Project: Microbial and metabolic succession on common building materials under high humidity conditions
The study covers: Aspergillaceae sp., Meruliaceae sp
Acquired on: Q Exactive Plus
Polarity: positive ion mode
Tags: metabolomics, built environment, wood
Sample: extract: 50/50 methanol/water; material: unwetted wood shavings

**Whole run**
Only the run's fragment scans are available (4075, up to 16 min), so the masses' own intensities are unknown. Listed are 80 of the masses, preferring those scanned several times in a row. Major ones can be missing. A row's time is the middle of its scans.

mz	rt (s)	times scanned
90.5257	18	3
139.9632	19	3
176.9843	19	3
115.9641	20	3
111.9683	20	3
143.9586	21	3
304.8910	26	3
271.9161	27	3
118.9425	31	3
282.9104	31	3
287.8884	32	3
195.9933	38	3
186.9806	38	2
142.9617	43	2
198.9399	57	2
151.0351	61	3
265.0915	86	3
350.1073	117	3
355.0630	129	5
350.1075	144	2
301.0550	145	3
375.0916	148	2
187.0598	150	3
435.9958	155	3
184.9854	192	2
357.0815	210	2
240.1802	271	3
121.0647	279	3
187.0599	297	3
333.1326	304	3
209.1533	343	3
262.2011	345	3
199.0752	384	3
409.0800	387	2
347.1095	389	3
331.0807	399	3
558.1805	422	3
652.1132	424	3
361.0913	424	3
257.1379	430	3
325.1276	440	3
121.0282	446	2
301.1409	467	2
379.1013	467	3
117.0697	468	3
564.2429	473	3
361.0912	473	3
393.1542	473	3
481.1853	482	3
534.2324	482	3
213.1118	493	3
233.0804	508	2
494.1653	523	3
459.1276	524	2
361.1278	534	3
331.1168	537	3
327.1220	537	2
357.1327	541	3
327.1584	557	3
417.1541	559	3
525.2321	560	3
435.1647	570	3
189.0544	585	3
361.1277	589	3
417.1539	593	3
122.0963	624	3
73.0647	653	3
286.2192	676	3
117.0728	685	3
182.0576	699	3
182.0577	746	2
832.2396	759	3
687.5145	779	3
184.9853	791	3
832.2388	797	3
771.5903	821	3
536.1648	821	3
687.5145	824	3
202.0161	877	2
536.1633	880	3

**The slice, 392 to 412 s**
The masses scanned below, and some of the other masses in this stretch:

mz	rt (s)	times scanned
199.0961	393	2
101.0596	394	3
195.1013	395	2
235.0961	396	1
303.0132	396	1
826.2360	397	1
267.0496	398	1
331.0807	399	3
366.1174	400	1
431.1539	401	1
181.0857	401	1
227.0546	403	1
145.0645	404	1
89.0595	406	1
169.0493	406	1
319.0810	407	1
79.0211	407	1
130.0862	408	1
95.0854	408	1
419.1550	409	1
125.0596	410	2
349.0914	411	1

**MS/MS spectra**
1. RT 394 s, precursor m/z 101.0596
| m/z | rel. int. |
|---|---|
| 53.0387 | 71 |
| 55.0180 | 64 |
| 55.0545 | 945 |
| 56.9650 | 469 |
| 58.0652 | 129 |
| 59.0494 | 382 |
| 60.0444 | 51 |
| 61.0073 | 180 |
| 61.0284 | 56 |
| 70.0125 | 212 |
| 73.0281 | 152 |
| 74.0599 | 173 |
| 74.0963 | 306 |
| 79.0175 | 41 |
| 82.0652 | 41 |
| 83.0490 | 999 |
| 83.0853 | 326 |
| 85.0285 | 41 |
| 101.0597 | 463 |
C5H9O2+; most likely C5H8O2 as [M+H]+. No structure assigned. (p = 0.96).
Peak formulas, by exact mass: 53.0387 = C4H5+ (CH4O2 lost) | 55.0180 = C3H3O+ (C2H6O lost) | 55.0545 = C4H7+ (CH2O2 lost) | 59.0494 = C3H7O+ (C2H2O lost) | 61.0284 = C2H5O2+ (C3H4 lost) | 73.0281 = C3H5O2+ (C2H4 lost) | 83.0490 = C5H7O+ (H2O lost) | 85.0285 = C4H5O2+ (CH4 lost) | 101.0597 = C5H9O2+ (precursor)
Structure candidates for C5H8O2 [M+H]+, most likely first: Acetylacetone, CC(=O)CC(C)=O (13%) | 4-Oxopentanal, CC(=O)CCC=O (11%) | Glutaraldehyde, O=CCCCC=O (7%) | 5-valerolactone, O=C1CCCCO1 (6%) | none of these (63%)

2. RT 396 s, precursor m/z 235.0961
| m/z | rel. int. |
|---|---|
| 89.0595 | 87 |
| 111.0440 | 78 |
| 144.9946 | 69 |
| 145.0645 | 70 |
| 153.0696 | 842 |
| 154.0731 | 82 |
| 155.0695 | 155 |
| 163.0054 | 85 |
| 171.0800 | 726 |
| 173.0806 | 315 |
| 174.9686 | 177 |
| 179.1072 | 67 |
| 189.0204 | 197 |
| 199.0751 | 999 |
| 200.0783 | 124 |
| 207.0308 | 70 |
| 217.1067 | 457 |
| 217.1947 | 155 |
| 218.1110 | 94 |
C13H15O4+; most likely C13H14O4 as [M+H]+. No structure assigned. (p = 0.98).
Peak formulas, by exact mass: 89.0595 = C4H9O2+ (C9H6O2 lost) | 111.0440 = C6H7O2+ (C7H8O2 lost) | 145.0645 = C10H9O+ (C3H6O3 lost) | 153.0696 = C12H9+ | 155.0695 = C8H11O3+ (C5H4O lost) | 171.0800 = C12H11O+ (CH2O2 + H2O lost) | 179.1072 = C11H15O2+ (C2O2 lost) | 199.0751 = C13H11O2+ (2 H2O lost)

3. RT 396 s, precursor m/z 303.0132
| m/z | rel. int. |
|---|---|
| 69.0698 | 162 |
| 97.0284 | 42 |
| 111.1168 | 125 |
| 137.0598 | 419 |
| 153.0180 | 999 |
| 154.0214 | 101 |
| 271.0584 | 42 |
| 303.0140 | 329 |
Ion formula C14H7O8+; adduct and structure open.

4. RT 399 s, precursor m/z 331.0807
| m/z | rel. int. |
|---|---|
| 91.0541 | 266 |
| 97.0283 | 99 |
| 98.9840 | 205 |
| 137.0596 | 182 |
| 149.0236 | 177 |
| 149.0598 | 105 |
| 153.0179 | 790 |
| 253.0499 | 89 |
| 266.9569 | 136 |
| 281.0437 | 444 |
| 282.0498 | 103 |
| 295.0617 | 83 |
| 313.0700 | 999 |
Ion formula C17H15O7+; adduct and structure open. (p = 1.00).
Peak formulas, by exact mass: 91.0541 = C7H7+ | 97.0283 = C5H5O2+ | 137.0596 = C8H9O2+ (C9H6O5 lost) | 149.0236 = C8H5O3+ (C9H10O4 lost) | 149.0598 = C9H9O2+ (C8H6O5 lost) | 153.0179 = C7H5O4+ (C10H10O3 lost) | 253.0499 = C15H9O4+ (C2H6O3 lost) | 281.0437 = C16H9O5+ | 313.0700 = C17H13O6+ (H2O lost)

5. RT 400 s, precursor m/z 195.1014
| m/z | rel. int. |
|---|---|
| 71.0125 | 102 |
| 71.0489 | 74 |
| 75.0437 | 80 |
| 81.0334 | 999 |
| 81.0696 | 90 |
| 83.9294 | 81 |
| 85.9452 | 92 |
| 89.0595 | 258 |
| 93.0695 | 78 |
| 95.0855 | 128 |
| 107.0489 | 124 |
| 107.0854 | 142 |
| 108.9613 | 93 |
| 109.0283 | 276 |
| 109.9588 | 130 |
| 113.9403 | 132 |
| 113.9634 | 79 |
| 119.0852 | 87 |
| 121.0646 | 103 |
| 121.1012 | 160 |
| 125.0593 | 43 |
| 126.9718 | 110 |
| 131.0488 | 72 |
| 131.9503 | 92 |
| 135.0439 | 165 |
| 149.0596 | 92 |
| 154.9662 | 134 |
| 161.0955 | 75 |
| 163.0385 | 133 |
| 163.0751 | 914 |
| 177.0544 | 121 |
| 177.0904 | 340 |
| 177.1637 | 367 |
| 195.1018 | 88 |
Ion formula C11H15O3+; adduct and structure open. (p = 1.00).
Peak formulas, by exact mass: 71.0125 = C3H3O2+ (C8H12O lost) | 71.0489 = C4H7O+ (C7H8O2 lost) | 75.0437 = C3H7O2+ (C8H8O lost) | 81.0334 = C5H5O+ (C6H10O2 lost) | 81.0696 = C6H9+ (C5H6O3 lost) | 93.0695 = C7H9+ (C4H6O3 lost) | 95.0855 = C7H11+ (C4H4O3 lost) | 107.0489 = C7H7O+ (C4H8O2 lost) | 107.0854 = C8H11+ (C3H4O3 lost) | 109.0283 = C6H5O2+ (C5H10O lost) | 119.0852 = C9H11+ (C2H4O3 lost) | 121.0646 = C8H9O+ (C3H6O2 lost) | 121.1012 = C9H13+ (C2H2O3 lost) | 125.0593 = C7H9O2+ (C4H6O lost) | 131.0488 = C9H7O+ | 135.0439 = C8H7O2+ (C3H8O lost) | 149.0596 = C9H9O2+ (C2H6O lost) | 163.0751 = C10H11O2+ (CH4O lost) | 177.0904 = C11H13O2+ (H2O lost) | 195.1018 = C11H15O3+ (precursor)

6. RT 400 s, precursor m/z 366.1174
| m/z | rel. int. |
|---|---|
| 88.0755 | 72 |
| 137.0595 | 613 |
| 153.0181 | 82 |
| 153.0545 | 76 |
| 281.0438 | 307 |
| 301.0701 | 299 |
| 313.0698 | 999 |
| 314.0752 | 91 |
C17H20NO8+; most likely C17H16O8 as [M+NH4]+. No structure assigned. (p = 0.96).
Peak formulas, by exact mass: 137.0595 = C8H9O2+ | 153.0181 = C7H5O4+ | 153.0545 = C8H9O3+ | 281.0438 = C16H9O5+ | 301.0701 = C16H13O6+ | 313.0698 = C17H13O6+ (2 H2O + NH3 lost)

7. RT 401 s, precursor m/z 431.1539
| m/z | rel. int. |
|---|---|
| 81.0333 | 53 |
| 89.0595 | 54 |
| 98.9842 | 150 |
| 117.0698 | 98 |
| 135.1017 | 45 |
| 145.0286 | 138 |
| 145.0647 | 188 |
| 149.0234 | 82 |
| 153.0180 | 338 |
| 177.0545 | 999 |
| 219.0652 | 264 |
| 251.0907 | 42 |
C19H27O11+; most likely C19H26O11 as [M+H]+. No structure assigned. (p = 0.74).
Peak formulas, by exact mass: 81.0333 = C5H5O+ | 89.0595 = C4H9O2+ | 117.0698 = C9H9+ | 135.1017 = C6H15O3+ | 145.0286 = C9H5O2+ | 145.0647 = C10H9O+ | 149.0234 = C8H5O3+ | 153.0180 = C7H5O4+ | 177.0545 = C10H9O3+ | 219.0652 = C12H11O4+ | 251.0907 = C13H15O5+ (C6H12O6 lost)
Structure candidates for C19H26O11 [M+H]+, most likely first: Regaloside F, COc1cc(C=CC(=O)OCC(O)COC2OC(CO)C(O)C(O)C2O)ccc1O (12%) | COc1cc(C=CC(=O)OCC(CO)OC2OC(CO)C(O)C(O)C2O)ccc1O (3%) | none of these (85%)

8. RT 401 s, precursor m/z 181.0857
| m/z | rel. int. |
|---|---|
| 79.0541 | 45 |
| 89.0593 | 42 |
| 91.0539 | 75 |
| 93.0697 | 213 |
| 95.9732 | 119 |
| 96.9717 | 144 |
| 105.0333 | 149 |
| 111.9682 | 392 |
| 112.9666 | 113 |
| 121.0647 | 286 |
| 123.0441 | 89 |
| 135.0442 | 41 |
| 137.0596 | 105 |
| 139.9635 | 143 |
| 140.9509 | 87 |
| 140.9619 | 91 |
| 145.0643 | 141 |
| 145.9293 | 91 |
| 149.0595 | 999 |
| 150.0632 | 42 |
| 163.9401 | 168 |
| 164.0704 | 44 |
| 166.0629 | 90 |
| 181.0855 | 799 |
Ion formula C10H13O3+; adduct and structure open. (p = 0.99).
Peak formulas, by exact mass: 79.0541 = C6H7+ (C4H6O3 lost) | 89.0593 = C4H9O2+ (C6H4O lost) | 91.0539 = C7H7+ (C3H6O3 lost) | 93.0697 = C7H9+ (C3H4O3 lost) | 105.0333 = C7H5O+ (C3H8O2 lost) | 121.0647 = C8H9O+ (C2H4O2 lost) | 123.0441 = C7H7O2+ (C3H6O lost) | 135.0442 = C8H7O2+ (C2H6O lost) | 137.0596 = C8H9O2+ (C2H4O lost) | 145.0643 = C10H9O+ (2 H2O lost) | 149.0595 = C9H9O2+ (CH4O lost) | 181.0855 = C10H13O3+ (precursor)

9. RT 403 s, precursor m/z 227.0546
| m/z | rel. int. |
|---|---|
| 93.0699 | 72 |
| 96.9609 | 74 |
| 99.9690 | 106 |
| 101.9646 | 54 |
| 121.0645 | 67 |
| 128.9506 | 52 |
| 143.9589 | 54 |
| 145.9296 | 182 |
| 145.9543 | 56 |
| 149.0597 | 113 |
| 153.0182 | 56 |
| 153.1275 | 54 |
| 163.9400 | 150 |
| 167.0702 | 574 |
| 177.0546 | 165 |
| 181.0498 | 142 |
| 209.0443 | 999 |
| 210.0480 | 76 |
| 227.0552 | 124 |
C10H11O6+; most likely C10H10O6 as [M+H]+. No structure assigned. (p = 0.91).
Peak formulas, by exact mass: 93.0699 = C7H9+ (C3H2O6 lost) | 121.0645 = C8H9O+ (C2H2O5 lost) | 149.0597 = C9H9O2+ (CH2O4 lost) | 153.0182 = C7H5O4+ (C3H6O2 lost) | 181.0498 = C9H9O4+ (CH2O2 lost) | 209.0443 = C10H9O5+ (H2O lost) | 227.0552 = C10H11O6+ (precursor)

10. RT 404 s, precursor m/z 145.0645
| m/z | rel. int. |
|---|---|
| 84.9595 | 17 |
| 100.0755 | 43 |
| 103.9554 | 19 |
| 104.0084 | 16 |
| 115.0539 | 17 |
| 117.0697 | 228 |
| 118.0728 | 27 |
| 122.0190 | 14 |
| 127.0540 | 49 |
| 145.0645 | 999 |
C10H9O+; most likely C10H8O as [M+H]+. No structure assigned. (p = 1.00).
Peak formulas, by exact mass: 115.0539 = C9H7+ (CH2O lost) | 117.0697 = C9H9+ (CO lost) | 127.0540 = C10H7+ (H2O lost) | 145.0645 = C10H9O+ (precursor)
Structure candidates for C10H8O [M+H]+, most likely first: 2-Naphthalenol, Oc1ccc2ccccc2c1 (10%) | 1-Naphthol, Oc1cccc2ccccc12 (7%) | none of these (83%)

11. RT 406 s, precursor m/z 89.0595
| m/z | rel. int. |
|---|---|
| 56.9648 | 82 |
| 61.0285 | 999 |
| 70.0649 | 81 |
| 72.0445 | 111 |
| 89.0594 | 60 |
Ion formula C4H9O2+; adduct and structure open. Possibly formed in the source. (p = 0.98).
Peak formulas, by exact mass: 61.0285 = C2H5O2+ (C2H4 lost) | 89.0594 = C4H9O2+ (precursor)

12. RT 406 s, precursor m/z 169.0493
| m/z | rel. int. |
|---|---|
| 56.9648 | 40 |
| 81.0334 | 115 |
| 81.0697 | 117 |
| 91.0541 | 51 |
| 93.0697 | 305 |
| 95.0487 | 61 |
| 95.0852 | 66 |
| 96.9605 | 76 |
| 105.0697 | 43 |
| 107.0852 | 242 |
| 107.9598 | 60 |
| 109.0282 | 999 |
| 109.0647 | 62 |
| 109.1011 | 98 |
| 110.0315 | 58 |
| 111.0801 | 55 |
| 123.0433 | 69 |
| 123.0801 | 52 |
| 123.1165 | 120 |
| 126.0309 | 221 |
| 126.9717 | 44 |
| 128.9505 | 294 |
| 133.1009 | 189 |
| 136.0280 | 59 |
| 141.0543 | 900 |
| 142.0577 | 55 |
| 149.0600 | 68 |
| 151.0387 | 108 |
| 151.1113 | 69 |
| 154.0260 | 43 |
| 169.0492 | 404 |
C8H9O4+; most likely C8H8O4 as [M+H]+. No structure assigned. (p = 0.99).
Peak formulas, by exact mass: 81.0334 = C5H5O+ (C3H4O3 lost) | 81.0697 = C6H9+ (C2O4 lost) | 91.0541 = C7H7+ (CH2O4 lost) | 95.0487 = C6H7O+ (C2H2O3 lost) | 109.0282 = C6H5O2+ (C2H4O2 lost) | 123.0433 = C7H7O2+ (CH2O2 lost) | 126.0309 = C6H6O3+• | 141.0543 = C7H9O3+ (CO lost) | 151.0387 = C8H7O3+ (H2O lost) | 169.0492 = C8H9O4+ (precursor)
Structure candidates for C8H8O4 [M+H]+, most likely first: 2,6-Dimethoxyquinone, COC1=CC(=O)C=C(OC)C1=O (16%) | 2,5-Dimethoxy-1,4-benzoquinone, COC1=CC(=O)C(OC)=CC1=O (10%) | 4,5-dimethoxycyclohexa-3,5-diene-1,2-dione, COC1=CC(=O)C(=O)C=C1OC (4%) | 3,5-dimethoxycyclohexa-3,5-diene-1,2-dione, COC1=CC(=O)C(=O)C(OC)=C1 (4%) | none of these (66%)

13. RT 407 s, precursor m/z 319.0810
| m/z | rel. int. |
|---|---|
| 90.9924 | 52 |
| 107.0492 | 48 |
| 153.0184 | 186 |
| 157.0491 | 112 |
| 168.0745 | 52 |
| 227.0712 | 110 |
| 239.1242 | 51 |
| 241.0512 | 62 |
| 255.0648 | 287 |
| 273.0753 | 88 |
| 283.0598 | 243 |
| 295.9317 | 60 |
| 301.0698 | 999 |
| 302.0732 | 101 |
C16H15O7+; most likely C16H14O7 as [M+H]+. No structure assigned. (p = 0.94).
Peak formulas, by exact mass: 107.0492 = C7H7O+ | 153.0184 = C7H5O4+ (C9H10O3 lost) | 157.0491 = C7H9O4+ (C9H6O3 lost) | 255.0648 = C15H11O4+ (CH2O2 + H2O lost) | 273.0753 = C15H13O5+ (CH2O2 lost) | 283.0598 = C16H11O5+ (2 H2O lost) | 301.0698 = C16H13O6+ (H2O lost)

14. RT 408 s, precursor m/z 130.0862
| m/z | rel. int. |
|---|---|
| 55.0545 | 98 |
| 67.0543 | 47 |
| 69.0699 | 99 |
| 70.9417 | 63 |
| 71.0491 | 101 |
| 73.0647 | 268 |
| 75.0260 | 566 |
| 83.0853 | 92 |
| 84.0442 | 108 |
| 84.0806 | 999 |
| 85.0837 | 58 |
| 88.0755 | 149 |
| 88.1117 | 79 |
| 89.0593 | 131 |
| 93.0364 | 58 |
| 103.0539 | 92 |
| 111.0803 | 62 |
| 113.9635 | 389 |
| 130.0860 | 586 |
C6H12NO2+; most likely C6H11NO2 as [M+H]+. No structure assigned. (p = 0.97).
Peak formulas, by exact mass: 55.0545 = C4H7+ (C2H5NO2 lost) | 67.0543 = C5H7+ (CH5NO2 lost) | 69.0699 = C5H9+ (CH3NO2 lost) | 71.0491 = C4H7O+ (C2H5NO lost) | 73.0647 = C4H9O+ (C2H3NO lost) | 84.0442 = C4H6NO+ (C2H6O lost) | 84.0806 = C5H10N+ (CH2O2 lost) | 88.0755 = C4H10NO+ (C2H2O lost) | 89.0593 = C4H9O2+ (C2H3N lost) | 130.0860 = C6H12NO2+ (precursor)

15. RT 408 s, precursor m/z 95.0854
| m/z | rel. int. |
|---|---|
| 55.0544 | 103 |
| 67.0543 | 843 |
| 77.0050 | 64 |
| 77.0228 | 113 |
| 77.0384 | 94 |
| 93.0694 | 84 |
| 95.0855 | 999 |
Ion formula C7H11+; adduct and structure open. (p = 1.00).
Peak formulas, by exact mass: 55.0544 = C4H7+ (C3H4 lost) | 67.0543 = C5H7+ (C2H4 lost) | 95.0855 = C7H11+ (precursor)

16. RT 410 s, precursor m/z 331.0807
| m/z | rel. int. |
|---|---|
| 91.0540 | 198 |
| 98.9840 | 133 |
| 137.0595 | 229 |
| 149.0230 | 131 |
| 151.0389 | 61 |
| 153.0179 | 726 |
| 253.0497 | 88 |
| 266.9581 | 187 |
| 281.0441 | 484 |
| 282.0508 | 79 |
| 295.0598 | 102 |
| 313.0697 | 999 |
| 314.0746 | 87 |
Ion formula C17H15O7+; adduct and structure open. (p = 1.00).
Peak formulas, by exact mass: 91.0540 = C7H7+ | 137.0595 = C8H9O2+ (C9H6O5 lost) | 149.0230 = C8H5O3+ (C9H10O4 lost) | 151.0389 = C8H7O3+ (C9H8O4 lost) | 153.0179 = C7H5O4+ (C10H10O3 lost) | 253.0497 = C15H9O4+ (C2H6O3 lost) | 281.0441 = C16H9O5+ | 295.0598 = C17H11O5+ (2 H2O lost) | 313.0697 = C17H13O6+ (H2O lost)

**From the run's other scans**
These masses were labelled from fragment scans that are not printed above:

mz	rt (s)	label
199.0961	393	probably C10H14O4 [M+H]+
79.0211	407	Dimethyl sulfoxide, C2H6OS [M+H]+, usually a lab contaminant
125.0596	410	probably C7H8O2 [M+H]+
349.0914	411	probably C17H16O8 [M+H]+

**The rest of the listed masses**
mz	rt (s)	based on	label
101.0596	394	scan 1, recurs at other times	probably C5H8O2 [M+H]+ (perhaps background, or a peak's tail)
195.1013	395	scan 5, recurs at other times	C11H15O3+ (perhaps background, or a peak's tail)
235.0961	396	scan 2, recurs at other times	probably C13H14O4 [M+H]+ (perhaps background, or a peak's tail)
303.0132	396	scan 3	probably C14H7O8+
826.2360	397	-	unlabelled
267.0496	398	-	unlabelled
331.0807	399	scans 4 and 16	C17H15O7+
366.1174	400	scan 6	probably C17H16O8 [M+NH4]+
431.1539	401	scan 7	probably C19H26O11 [M+H]+
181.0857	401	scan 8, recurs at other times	C10H13O3+ (perhaps background, or a peak's tail)
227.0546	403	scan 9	probably C10H10O6 [M+H]+
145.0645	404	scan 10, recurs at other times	probably C10H8O [M+H]+ (perhaps background, or a peak's tail)
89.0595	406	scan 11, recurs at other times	C4H9O2+ (perhaps background, or a peak's tail)
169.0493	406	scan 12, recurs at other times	probably C8H8O4 [M+H]+ (perhaps background, or a peak's tail)
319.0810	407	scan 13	probably C16H14O7 [M+H]+
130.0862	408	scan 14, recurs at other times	probably C6H11NO2 [M+H]+ (perhaps background, or a peak's tail)
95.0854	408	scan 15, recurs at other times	C7H11+ (perhaps background, or a peak's tail)
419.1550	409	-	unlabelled